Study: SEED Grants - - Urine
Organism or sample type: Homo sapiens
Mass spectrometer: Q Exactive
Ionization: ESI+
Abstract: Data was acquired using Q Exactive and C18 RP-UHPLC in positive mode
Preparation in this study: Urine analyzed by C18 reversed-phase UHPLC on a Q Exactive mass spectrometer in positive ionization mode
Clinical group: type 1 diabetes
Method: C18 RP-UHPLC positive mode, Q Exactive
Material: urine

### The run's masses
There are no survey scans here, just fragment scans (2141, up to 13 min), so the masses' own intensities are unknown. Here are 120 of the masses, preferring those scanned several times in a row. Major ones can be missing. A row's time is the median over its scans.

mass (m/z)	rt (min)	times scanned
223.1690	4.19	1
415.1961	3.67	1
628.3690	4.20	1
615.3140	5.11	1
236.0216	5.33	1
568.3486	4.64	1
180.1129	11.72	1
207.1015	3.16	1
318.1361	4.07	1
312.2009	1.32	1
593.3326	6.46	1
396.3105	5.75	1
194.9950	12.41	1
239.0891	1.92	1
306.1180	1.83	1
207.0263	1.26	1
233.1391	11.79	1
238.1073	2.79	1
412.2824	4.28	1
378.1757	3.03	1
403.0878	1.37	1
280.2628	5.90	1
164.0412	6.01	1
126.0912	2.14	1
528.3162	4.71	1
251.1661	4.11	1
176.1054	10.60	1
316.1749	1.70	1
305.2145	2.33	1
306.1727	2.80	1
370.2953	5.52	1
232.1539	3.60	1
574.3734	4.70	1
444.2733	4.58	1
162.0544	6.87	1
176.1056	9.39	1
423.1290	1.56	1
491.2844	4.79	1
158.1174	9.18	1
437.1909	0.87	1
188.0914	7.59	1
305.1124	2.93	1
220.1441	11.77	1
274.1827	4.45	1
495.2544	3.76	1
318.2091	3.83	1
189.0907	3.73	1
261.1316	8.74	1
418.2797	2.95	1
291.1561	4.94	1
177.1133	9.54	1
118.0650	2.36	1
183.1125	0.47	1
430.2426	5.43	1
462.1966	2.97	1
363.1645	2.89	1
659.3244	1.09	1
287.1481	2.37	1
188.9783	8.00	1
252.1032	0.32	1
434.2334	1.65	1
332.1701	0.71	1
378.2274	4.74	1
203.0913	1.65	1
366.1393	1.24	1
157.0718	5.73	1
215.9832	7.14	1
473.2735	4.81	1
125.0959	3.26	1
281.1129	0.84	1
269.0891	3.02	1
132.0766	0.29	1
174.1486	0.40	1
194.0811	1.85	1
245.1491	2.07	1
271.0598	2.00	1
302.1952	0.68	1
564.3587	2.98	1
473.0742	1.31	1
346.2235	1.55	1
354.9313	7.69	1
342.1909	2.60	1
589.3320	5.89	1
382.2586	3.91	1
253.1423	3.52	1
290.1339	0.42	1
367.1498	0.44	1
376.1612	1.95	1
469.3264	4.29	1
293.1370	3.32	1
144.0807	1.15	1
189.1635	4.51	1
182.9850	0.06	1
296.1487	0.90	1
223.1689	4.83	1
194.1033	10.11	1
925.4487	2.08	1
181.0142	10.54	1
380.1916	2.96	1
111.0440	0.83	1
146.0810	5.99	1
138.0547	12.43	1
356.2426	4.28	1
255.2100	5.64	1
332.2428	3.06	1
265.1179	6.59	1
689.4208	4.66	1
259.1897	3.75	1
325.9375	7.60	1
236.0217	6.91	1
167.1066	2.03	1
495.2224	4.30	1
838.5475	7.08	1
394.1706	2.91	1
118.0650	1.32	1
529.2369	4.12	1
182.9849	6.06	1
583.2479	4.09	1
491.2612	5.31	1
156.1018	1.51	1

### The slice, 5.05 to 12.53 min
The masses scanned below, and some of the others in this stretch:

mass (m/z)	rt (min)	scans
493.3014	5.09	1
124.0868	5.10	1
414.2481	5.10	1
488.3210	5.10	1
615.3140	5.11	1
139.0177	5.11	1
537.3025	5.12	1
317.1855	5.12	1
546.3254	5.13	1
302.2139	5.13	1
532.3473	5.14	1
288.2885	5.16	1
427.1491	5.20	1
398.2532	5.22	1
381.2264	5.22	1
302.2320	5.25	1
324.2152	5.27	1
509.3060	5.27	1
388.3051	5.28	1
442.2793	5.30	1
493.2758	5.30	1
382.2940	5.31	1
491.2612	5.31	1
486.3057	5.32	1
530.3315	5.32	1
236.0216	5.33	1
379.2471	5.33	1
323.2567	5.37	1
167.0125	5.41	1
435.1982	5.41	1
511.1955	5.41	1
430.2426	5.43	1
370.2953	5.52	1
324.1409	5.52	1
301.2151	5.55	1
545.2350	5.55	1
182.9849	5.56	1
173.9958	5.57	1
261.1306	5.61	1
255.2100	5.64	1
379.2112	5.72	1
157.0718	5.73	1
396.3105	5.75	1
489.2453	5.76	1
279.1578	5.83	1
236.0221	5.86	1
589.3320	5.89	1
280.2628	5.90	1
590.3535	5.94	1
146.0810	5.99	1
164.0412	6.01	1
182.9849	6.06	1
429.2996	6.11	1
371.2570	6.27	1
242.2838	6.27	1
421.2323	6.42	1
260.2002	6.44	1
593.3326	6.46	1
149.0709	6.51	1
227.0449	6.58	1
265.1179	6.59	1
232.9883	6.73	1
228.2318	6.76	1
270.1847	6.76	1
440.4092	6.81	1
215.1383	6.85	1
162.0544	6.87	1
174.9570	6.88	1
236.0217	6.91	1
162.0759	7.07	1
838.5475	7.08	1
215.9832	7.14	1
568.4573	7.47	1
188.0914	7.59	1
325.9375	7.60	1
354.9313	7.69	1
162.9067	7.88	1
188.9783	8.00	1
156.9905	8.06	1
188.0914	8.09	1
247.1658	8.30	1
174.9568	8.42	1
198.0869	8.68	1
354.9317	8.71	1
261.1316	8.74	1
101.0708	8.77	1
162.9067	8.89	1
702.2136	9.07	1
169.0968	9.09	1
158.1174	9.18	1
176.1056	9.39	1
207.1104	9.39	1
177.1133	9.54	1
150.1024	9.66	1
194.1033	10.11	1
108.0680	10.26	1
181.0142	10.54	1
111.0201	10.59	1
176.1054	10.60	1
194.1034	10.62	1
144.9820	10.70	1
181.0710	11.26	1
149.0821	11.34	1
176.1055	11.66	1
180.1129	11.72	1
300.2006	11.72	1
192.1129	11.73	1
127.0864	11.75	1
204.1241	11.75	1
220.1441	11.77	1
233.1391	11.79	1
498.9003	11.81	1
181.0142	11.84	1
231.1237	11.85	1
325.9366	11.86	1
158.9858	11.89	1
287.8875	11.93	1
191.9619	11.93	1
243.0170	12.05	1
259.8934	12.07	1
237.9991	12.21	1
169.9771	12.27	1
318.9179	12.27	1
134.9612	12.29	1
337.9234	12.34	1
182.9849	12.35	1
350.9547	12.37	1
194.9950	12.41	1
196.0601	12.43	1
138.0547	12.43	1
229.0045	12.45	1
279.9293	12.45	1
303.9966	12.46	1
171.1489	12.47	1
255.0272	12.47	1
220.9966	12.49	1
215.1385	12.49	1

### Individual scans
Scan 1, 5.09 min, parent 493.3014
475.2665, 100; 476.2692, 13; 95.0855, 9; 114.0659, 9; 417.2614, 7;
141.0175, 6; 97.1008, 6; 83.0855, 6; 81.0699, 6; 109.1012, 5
Best ion formula, uncertain: C24H45O10+. A better scan would help confirm this.

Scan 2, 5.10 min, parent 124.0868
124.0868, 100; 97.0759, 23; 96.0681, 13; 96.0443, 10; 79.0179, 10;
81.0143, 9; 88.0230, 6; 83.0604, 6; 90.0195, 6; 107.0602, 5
Mass differences fit NH3 to 107.0602, HCN to 97.0759. Ion C6H10N3+, likely [M+H]+ of C6H9N3; structure open.

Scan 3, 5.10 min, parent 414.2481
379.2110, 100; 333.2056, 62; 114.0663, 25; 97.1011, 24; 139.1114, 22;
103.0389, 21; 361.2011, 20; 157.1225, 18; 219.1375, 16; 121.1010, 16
Mass differences fit H2O + NH3 to 379.2110. Best ion formula, uncertain: C21H36NO7+.

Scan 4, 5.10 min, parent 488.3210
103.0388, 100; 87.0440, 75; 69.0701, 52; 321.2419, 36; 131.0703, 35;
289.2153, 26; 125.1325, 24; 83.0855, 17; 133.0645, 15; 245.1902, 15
Ion C25H46NO8+, likely [M+NH4]+ of C25H42O8; structure open.

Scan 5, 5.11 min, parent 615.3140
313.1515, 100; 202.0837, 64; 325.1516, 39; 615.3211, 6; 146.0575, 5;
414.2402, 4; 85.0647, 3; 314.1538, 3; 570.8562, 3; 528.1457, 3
Likely Urobilinogen, CCC1=C(C)C(Cc2[nH]c(Cc3[nH]c(CC4NC(=O)C(C)=C4CC)c(C)c3CCC(=O)O)c(CCC(=O)O)c2C)NC1=O (C33H44N4O6, [M+Na]+). Class: Tetrapyrroles and derivatives.
Chance of each structure for C33H44N4O6 [M+Na]+:
  0.73 Urobilinogen, CCC1=C(C)C(Cc2[nH]c(Cc3[nH]c(CC4NC(=O)C(C)=C4CC)c(C)c3CCC(=O)O)c(CCC(=O)O)c2C)NC1=O
  0.08 CCC1=C(C)C(Cc2[nH]c(Cc3[nH]c(CC4NC(=O)C(CC)=C4C)c(C)c3CCC(=O)O)c(CCC(=O)O)c2C)NC1=O
  0.19 something else

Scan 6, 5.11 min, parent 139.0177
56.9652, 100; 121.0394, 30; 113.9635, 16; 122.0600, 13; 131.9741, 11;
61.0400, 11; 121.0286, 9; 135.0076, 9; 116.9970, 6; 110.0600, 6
Likely calcium adduct ion: CaC4H7N2O+. A better scan would help confirm this.

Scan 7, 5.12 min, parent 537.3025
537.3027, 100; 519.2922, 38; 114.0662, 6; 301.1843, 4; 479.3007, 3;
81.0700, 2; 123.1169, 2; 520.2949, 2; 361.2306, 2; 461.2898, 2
Mass differences fit H2O to 519.2922. Best ion formula, uncertain: C27H46NaO9+.

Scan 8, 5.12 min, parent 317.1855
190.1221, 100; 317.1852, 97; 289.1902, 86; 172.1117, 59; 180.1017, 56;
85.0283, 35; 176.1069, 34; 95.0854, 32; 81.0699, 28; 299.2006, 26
Mass differences fit CO to 289.1902. Ion C18H25N2O3+, likely [M+H]+ of C18H24N2O3; structure open.
Chance of each structure for C18H24N2O3 [M+H]+:
  0.10 Atizoram, COc1ccc(C2CNC(=O)NC2)cc1OC1CC2CCC1C2
  0.90 something else

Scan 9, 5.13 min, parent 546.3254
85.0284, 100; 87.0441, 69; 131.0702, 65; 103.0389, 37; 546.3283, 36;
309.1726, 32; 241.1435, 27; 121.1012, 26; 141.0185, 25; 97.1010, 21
By mass alone: 131.0702 C6H11O3+, 121.1012 C9H13+, 103.0389 C4H7O3+, 87.0441 C4H7O2+, 85.0284 C4H5O2+. Formula candidates: C27H48NO10+ 0.43. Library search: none.

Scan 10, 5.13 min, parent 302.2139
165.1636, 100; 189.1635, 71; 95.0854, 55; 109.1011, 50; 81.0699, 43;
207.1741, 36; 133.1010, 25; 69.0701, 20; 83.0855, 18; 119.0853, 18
Best ion formula, uncertain: C16H32NO2S+.

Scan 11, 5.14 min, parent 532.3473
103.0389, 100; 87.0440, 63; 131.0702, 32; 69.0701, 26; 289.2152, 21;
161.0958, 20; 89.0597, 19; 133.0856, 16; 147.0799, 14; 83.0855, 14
Ion C27H50NO9+, likely [M+NH4]+ of C27H46O9; structure open.

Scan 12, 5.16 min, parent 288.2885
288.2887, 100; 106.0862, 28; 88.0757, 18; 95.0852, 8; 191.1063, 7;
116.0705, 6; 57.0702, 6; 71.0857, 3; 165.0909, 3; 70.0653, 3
Best ion formula, uncertain: C17H38NO2+. A better scan would help confirm this.

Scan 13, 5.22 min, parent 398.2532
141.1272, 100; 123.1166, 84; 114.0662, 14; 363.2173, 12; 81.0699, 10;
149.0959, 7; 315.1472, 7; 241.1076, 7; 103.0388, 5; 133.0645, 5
Mass differences fit H2O + NH3 to 363.2173. Best ion formula, uncertain: C21H36NO6+.

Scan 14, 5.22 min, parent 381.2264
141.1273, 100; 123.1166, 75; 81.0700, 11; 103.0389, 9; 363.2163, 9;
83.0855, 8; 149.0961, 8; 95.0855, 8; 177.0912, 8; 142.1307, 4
Best ion formula, uncertain: C21H33O6+.

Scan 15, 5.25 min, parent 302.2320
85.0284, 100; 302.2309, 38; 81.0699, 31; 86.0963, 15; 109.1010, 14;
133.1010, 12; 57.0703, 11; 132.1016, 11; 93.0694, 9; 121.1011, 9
A weak lead: CAR 9:0, C16H31NO4, [M+H]+.

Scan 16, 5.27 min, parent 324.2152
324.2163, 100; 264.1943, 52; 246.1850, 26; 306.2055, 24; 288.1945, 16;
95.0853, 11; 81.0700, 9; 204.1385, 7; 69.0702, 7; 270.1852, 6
Comes out with scan 15, and the two masses fit one molecule, C16H31NO4, as [M+H]+ there and [M+Na]+ here. From this scan alone: Mass differences fit H2O to 306.2055, 2 H2O to 288.1945, C2H4O2 to 264.1943. Best ion formula, uncertain: C18H30NO4+. A better scan would help confirm this.

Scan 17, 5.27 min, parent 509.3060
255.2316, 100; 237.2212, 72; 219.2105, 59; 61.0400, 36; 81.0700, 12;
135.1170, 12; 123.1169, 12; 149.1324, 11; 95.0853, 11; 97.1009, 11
Best ion formula, uncertain: C23H45N2O10+. This ion alone may not settle the call.

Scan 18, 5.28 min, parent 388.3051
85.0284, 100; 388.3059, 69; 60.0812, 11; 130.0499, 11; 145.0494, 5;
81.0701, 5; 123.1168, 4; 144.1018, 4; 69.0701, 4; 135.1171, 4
Lipid: CAR 14:0;O (C21H41NO5, [M+H]+). The places of the oxygens and of any double bond are not determined.

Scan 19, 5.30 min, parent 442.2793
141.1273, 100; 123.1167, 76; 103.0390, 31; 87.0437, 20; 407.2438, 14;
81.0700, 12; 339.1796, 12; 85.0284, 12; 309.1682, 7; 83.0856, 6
Mass differences fit H2O + NH3 to 407.2438. Ion C23H40NO7+, likely [M+NH4]+ of C23H36O7; structure open.

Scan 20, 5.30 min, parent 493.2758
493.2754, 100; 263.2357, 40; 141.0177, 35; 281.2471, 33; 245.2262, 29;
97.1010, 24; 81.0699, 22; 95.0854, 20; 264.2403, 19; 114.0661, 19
By mass alone: 114.0661 C4H8N3O+, 97.1010 C7H13+, 95.0854 C7H11+, 81.0699 C6H9+. Formula: undetermined. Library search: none.

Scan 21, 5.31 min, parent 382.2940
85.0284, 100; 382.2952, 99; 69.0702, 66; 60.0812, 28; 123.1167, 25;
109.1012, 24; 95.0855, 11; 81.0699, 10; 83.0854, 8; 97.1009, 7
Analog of CAR 18:2; mass difference -42.0470, -C3H6. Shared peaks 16, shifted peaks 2. Formula C22H39NO4, [M+H]+. Reads as C3H6 fewer (shorter chain). Treat the relationship as a lead only.

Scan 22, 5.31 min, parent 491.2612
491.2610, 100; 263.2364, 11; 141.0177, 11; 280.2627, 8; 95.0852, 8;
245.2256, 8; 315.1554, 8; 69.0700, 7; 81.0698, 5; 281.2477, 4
Best ion formula, uncertain: C25H40NaO8+.

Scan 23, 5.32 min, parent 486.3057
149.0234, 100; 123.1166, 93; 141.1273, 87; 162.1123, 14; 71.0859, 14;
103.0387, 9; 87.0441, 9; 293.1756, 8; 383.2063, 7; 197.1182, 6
Best ion formula, uncertain: C25H44NO8+.

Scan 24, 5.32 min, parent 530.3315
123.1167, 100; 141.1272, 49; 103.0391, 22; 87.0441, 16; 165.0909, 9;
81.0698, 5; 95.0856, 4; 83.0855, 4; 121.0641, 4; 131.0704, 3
Best ion formula, uncertain: C27H48NO9+. This ion alone may not settle the call.

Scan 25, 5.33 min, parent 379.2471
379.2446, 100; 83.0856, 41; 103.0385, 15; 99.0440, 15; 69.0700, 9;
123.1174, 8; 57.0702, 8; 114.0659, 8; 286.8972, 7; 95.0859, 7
By mass alone: 123.1174 C9H15+, 103.0385 C4H7O3+, 99.0440 C5H7O2+, 83.0856 C6H11+, 69.0700 C5H9+. Formula candidates: C22H35O5+ 0.72. The first would be C22H34O5 as [M+H]+. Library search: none.

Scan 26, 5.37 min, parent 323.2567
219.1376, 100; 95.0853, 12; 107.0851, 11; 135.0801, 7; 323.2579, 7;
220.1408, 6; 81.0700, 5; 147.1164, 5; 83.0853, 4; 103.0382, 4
By mass alone: 135.0801 C9H11O+, 107.0851 C8H11+, 95.0853 C7H11+. Formula candidates: C20H35O3+ 0.17. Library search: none.

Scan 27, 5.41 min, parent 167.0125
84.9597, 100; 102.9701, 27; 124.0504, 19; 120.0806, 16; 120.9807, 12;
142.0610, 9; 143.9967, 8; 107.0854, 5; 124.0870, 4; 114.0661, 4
Reads as inorganic or metal-containing ion.

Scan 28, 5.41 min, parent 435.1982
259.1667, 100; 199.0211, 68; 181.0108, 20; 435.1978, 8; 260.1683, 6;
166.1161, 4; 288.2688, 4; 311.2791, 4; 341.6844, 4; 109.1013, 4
Ion C21H32NaO8+, likely [M+Na]+ of C21H32O8; structure open.

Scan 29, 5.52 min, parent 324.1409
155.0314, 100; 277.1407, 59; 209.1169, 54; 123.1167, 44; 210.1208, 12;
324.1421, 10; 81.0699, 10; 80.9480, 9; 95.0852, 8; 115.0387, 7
Ion C14H23NNaO6+, likely [M+Na]+ of C14H23NO6; structure open. Class: Fatty Acyls.

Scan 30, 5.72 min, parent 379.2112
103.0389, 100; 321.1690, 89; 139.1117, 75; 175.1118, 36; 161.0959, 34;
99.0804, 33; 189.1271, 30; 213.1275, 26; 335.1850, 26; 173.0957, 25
Best ion formula, uncertain: C21H31O6+.
Chance of each structure for C21H30O6 [M+H]+:
  0.14 CC12CCC(=O)C=C1CCC1C2C(O)CC2(C)C1CC(O)C2(O)C(=O)CO
  0.86 something else

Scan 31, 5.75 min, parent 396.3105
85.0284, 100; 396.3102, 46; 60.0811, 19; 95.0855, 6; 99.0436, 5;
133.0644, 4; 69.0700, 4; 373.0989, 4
Composition C23H42NO4+; not identified further. Class: Fatty Acyls.

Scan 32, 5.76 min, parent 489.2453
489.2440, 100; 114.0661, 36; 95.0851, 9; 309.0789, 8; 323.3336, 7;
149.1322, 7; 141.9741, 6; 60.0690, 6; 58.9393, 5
By mass alone: 149.1322 C11H17+, 114.0661 C4H8N3O+, 95.0851 C7H11+. Formula: undetermined. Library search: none.

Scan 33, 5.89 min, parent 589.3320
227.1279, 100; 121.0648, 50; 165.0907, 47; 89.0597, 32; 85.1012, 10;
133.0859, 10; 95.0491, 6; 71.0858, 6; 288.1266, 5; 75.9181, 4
By mass alone: 133.0859 C6H13O3+, 121.0648 C8H9O+, 95.0491 C6H7O+, 89.0597 C4H9O2+, 85.1012 C6H13+. Often a marker: 89.0597 (polyethylene glycol unit); isomers are possible. Formula candidates: C28H49N2O11+ 0.31. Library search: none.

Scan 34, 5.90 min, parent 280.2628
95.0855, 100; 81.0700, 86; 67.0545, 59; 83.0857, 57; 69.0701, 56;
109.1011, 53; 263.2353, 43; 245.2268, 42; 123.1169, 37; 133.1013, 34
Composition C18H34NO+; not identified further. Class: Fatty Acyls.

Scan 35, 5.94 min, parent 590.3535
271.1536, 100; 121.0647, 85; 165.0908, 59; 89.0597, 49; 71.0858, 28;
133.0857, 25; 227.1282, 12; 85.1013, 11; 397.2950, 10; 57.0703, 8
By mass alone: 133.0857 C6H13O3+, 121.0647 C8H9O+, 89.0597 C4H9O2+, 85.1013 C6H13+, 71.0858 C5H11+. Often a marker: 133.0857 (polyethylene glycol unit), 89.0597 (polyethylene glycol unit); isomers are possible. Formula candidates: C29H52NO11+ 0.68. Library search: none.

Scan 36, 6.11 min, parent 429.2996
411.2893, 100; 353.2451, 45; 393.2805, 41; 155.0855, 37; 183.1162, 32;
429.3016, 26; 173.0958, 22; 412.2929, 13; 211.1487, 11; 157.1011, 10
Composition C27H41O4+; not identified further. Class: Steroids and steroid derivatives.

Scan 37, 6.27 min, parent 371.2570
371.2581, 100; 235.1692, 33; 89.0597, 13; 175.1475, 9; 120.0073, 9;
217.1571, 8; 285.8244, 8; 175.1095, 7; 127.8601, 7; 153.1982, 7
Best ion formula, uncertain: C24H35O3+.

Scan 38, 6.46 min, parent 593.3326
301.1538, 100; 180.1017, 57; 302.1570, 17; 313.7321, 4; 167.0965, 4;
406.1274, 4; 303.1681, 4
Ion C33H45N4O6+, likely [M+H]+ of C33H44N4O6; structure open. Class: Tetrapyrroles and derivatives.
Chance of each structure for C33H44N4O6 [M+H]+:
  0.45 Urobilinogen, CCC1=C(C)C(Cc2[nH]c(Cc3[nH]c(CC4NC(=O)C(C)=C4CC)c(C)c3CCC(=O)O)c(CCC(=O)O)c2C)NC1=O
  0.55 something else

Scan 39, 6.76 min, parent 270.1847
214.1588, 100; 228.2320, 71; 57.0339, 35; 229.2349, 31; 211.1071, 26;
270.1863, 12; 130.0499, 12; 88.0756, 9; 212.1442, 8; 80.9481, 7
Ion C18H24NO+, likely [M+H]+ of C18H23NO; structure open.

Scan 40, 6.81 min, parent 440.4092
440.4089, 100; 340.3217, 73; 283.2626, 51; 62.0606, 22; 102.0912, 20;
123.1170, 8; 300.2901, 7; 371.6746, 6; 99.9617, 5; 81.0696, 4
Ion C27H54NO3+, likely [M+H]+ of C27H53NO3; structure open. Class: Fatty Acyls.
Chance of each structure for C27H53NO3 [M+H]+:
  0.20 CCCCCCCCCCCCCCCC(=O)OCCN1C(C)(C)CC(O)CC1(C)C (in silico)
  0.80 something else

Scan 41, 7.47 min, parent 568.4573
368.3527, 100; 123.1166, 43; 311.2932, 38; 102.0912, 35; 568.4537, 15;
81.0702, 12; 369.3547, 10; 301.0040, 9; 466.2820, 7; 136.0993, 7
Ion C33H62NO6+, likely [M+H]+ of C33H61NO6; structure open. Class: Fatty Acyls.
Chance of each structure for C33H61NO6 [M+H]+:
  0.22 CCCCCCCCCCCCCCCCCC(=O)OCCN1C(C)(C)CC(OC(=O)CCC(=O)O)CC1(C)C (in silico)
  0.78 something else

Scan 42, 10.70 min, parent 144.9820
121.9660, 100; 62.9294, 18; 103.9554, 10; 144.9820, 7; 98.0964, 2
Reads as inorganic or metal-containing ion.

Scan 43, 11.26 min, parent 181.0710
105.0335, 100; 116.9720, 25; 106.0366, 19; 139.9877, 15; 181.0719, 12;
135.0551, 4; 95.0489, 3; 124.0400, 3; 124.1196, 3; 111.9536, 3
Formula candidates: C7H9N4O2+ 0.10. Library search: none.

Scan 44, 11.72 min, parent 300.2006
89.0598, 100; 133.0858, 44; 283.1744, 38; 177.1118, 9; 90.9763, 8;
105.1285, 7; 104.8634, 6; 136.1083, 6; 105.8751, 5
Hexaethylene glycol, OCCOCCOCCOCCOCCOCCO or a close isomer (C12H26O7, [M+NH4]+). Class: Organooxygen compounds.
Chance of each structure for C12H26O7 [M+NH4]+:
  0.46 Hexaethylene glycol, OCCOCCOCCOCCOCCOCCO
  0.54 something else

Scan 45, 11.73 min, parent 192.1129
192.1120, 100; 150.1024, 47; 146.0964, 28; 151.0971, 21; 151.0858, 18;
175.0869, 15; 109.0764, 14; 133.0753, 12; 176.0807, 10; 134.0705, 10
Composition C10H14N3O+; not identified further.

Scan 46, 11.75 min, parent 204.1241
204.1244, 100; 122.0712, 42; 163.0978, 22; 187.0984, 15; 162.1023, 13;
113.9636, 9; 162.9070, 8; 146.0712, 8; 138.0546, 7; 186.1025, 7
Composition C10H14N5+; not identified further.

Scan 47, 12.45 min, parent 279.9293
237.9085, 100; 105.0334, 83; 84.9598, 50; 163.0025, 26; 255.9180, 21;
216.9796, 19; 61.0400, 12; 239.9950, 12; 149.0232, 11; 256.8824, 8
Reads as inorganic or metal-containing ion. A better scan would help confirm this.

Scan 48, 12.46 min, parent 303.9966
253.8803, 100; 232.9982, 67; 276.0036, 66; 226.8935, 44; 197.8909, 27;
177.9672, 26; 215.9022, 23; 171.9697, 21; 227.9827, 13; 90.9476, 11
Reads as inorganic or metal-containing ion.

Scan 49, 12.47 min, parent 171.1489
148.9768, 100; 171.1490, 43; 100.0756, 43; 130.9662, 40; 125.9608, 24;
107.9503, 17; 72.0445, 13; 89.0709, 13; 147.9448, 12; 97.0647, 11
Best ion formula, uncertain: C9H19N2O+. A better scan would help confirm this. Much of the strong signal is not assigned to this ion.

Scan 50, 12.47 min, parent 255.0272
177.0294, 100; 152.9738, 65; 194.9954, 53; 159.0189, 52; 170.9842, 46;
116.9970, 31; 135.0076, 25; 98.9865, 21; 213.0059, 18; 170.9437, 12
Formula candidates: C9H8ClN4O3+ 0.10. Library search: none.

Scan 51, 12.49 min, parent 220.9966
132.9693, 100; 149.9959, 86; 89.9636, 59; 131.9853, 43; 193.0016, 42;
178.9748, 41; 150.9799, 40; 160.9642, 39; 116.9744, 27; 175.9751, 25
Reads as inorganic or metal-containing ion.

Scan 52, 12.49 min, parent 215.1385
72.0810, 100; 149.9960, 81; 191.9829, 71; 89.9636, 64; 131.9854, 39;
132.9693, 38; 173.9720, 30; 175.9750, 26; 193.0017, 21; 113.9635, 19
By mass alone: 72.0810 C4H10N+. Formula: undetermined. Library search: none.

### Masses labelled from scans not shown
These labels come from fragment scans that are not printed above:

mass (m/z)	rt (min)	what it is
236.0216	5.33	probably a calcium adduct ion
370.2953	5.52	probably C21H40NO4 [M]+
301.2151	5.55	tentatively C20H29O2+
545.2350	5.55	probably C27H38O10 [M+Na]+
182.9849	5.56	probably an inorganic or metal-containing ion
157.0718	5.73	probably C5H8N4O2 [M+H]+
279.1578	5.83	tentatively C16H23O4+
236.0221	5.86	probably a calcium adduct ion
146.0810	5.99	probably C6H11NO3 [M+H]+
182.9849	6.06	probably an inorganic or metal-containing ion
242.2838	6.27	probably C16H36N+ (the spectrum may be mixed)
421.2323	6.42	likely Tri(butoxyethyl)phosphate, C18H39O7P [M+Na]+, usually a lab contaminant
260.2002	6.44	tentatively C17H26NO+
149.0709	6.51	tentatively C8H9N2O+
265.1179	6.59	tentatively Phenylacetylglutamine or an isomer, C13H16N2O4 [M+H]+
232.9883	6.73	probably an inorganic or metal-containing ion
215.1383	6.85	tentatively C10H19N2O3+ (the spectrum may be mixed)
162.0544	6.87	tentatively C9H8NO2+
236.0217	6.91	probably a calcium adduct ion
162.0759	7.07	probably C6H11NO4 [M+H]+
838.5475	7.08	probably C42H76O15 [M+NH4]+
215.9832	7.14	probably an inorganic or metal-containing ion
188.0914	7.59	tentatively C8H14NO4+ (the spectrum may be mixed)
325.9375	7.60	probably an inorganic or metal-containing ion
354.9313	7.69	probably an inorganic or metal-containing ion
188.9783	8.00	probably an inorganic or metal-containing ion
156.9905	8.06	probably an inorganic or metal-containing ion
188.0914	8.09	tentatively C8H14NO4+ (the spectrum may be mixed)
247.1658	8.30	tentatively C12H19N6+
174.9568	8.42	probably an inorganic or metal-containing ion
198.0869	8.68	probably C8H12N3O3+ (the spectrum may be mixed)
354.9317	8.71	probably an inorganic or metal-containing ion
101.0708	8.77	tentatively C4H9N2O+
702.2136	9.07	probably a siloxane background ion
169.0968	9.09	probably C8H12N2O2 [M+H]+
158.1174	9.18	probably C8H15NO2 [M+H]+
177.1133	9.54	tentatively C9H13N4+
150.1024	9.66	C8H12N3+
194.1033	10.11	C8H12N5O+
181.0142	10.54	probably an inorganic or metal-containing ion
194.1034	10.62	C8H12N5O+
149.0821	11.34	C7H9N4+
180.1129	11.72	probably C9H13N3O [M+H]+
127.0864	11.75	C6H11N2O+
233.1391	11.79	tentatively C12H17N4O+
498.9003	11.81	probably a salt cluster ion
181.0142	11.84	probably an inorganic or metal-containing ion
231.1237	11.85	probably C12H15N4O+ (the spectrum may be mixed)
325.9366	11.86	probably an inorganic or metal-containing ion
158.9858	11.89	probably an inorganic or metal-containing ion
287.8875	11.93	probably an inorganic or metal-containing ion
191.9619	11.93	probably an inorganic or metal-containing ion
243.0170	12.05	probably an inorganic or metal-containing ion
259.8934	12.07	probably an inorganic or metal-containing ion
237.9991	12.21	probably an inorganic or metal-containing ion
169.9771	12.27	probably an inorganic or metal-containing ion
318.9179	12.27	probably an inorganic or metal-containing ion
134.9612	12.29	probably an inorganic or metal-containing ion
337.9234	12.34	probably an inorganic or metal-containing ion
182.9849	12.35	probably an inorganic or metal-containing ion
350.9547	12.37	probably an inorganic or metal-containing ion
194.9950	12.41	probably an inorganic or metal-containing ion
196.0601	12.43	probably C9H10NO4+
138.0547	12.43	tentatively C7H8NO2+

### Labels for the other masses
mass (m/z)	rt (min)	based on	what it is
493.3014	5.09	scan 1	tentatively C24H45O10+
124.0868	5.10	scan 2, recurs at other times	probably C6H9N3 [M+H]+ (perhaps background, or a peak's tail)
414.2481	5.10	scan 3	tentatively C21H36NO7+
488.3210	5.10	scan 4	probably C25H42O8 [M+NH4]+
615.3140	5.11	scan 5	likely Urobilinogen, C33H44N4O6 [M+Na]+
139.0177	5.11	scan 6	probably a calcium adduct ion
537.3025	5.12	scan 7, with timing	probably [M+Na]+ of the molecule that gives 532.3473 (C27H46O9)
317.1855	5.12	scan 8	probably C18H24N2O3 [M+H]+
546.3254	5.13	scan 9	no label
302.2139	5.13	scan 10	tentatively C16H32NO2S+
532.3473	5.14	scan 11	probably C27H46O9 [M+NH4]+
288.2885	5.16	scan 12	tentatively C17H38NO2+
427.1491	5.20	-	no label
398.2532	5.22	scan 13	tentatively C21H36NO6+, in a PEG-type series, so probably a contaminant
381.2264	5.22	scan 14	tentatively C21H33O6+
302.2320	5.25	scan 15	tentatively CAR 9:0, C16H31NO4 [M+H]+
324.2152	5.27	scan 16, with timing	tentatively C18H30NO4+, though it may just be [M+Na]+ of the molecule that gives 302.2320 (tentatively CAR 9:0)
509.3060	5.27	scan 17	tentatively C23H45N2O10+
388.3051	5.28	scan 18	CAR 14:0;O, C21H41NO5 [M+H]+
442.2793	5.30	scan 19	probably C23H36O7 [M+NH4]+, in a PEG-type series, so probably a contaminant
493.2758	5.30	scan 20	no label
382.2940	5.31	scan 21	probably C22H39NO4 [M+H]+
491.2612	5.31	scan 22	tentatively C25H40NaO8+
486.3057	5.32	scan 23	tentatively C25H44NO8+, in a PEG-type series, so probably a contaminant
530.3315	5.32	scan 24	tentatively C27H48NO9+, in a PEG-type series, so probably a contaminant
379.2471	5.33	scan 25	no label
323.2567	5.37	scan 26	no label
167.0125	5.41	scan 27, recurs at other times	probably an inorganic or metal-containing ion (perhaps background, or a peak's tail)
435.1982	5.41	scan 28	probably C21H32O8 [M+Na]+
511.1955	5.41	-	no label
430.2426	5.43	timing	probably [M+NH4]+ of the molecule that gives 435.1982 (C21H32O8)
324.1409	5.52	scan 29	probably C14H23NO6 [M+Na]+
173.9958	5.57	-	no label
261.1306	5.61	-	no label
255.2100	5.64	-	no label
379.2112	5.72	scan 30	tentatively C21H31O6+
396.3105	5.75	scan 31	C23H42NO4+
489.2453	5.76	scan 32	no label
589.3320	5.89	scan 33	no label
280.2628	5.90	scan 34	C18H34NO+
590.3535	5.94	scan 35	no label
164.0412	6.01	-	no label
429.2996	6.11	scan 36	C27H41O4+
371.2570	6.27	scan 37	tentatively C24H35O3+
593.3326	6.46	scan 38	probably C33H44N4O6 [M+H]+
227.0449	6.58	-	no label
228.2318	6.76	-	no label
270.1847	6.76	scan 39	probably C18H23NO [M+H]+
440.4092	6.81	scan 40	probably C27H53NO3 [M+H]+
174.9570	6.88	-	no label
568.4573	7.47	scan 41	probably C33H61NO6 [M+H]+
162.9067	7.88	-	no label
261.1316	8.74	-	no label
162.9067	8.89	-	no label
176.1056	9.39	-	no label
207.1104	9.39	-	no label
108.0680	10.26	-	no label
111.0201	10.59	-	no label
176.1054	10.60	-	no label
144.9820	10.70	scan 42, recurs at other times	probably an inorganic or metal-containing ion (perhaps background, or a peak's tail)
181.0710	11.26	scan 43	no label
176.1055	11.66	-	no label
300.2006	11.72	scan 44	Hexaethylene glycol or an isomer, C12H26O7 [M+NH4]+, usually a lab contaminant
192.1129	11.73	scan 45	C10H14N3O+
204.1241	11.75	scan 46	C10H14N5+
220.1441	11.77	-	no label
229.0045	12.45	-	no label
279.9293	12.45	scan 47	probably an inorganic or metal-containing ion
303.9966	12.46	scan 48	probably an inorganic or metal-containing ion
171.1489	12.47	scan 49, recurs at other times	tentatively C9H19N2O+ (the spectrum may be mixed) (perhaps background, or a peak's tail)
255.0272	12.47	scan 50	no label
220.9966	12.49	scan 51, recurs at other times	probably an inorganic or metal-containing ion (perhaps background, or a peak's tail)
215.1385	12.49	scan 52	no label

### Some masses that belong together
- At 5.14 min, 2 masses probably come from one molecule, C27H46O9: 532.3473 [M+NH4]+ and 537.3025 [M+Na]+.
- At 5.41 min, 2 masses probably come from one molecule, C21H32O8: 435.1982 [M+Na]+ and 430.2426 [M+NH4]+.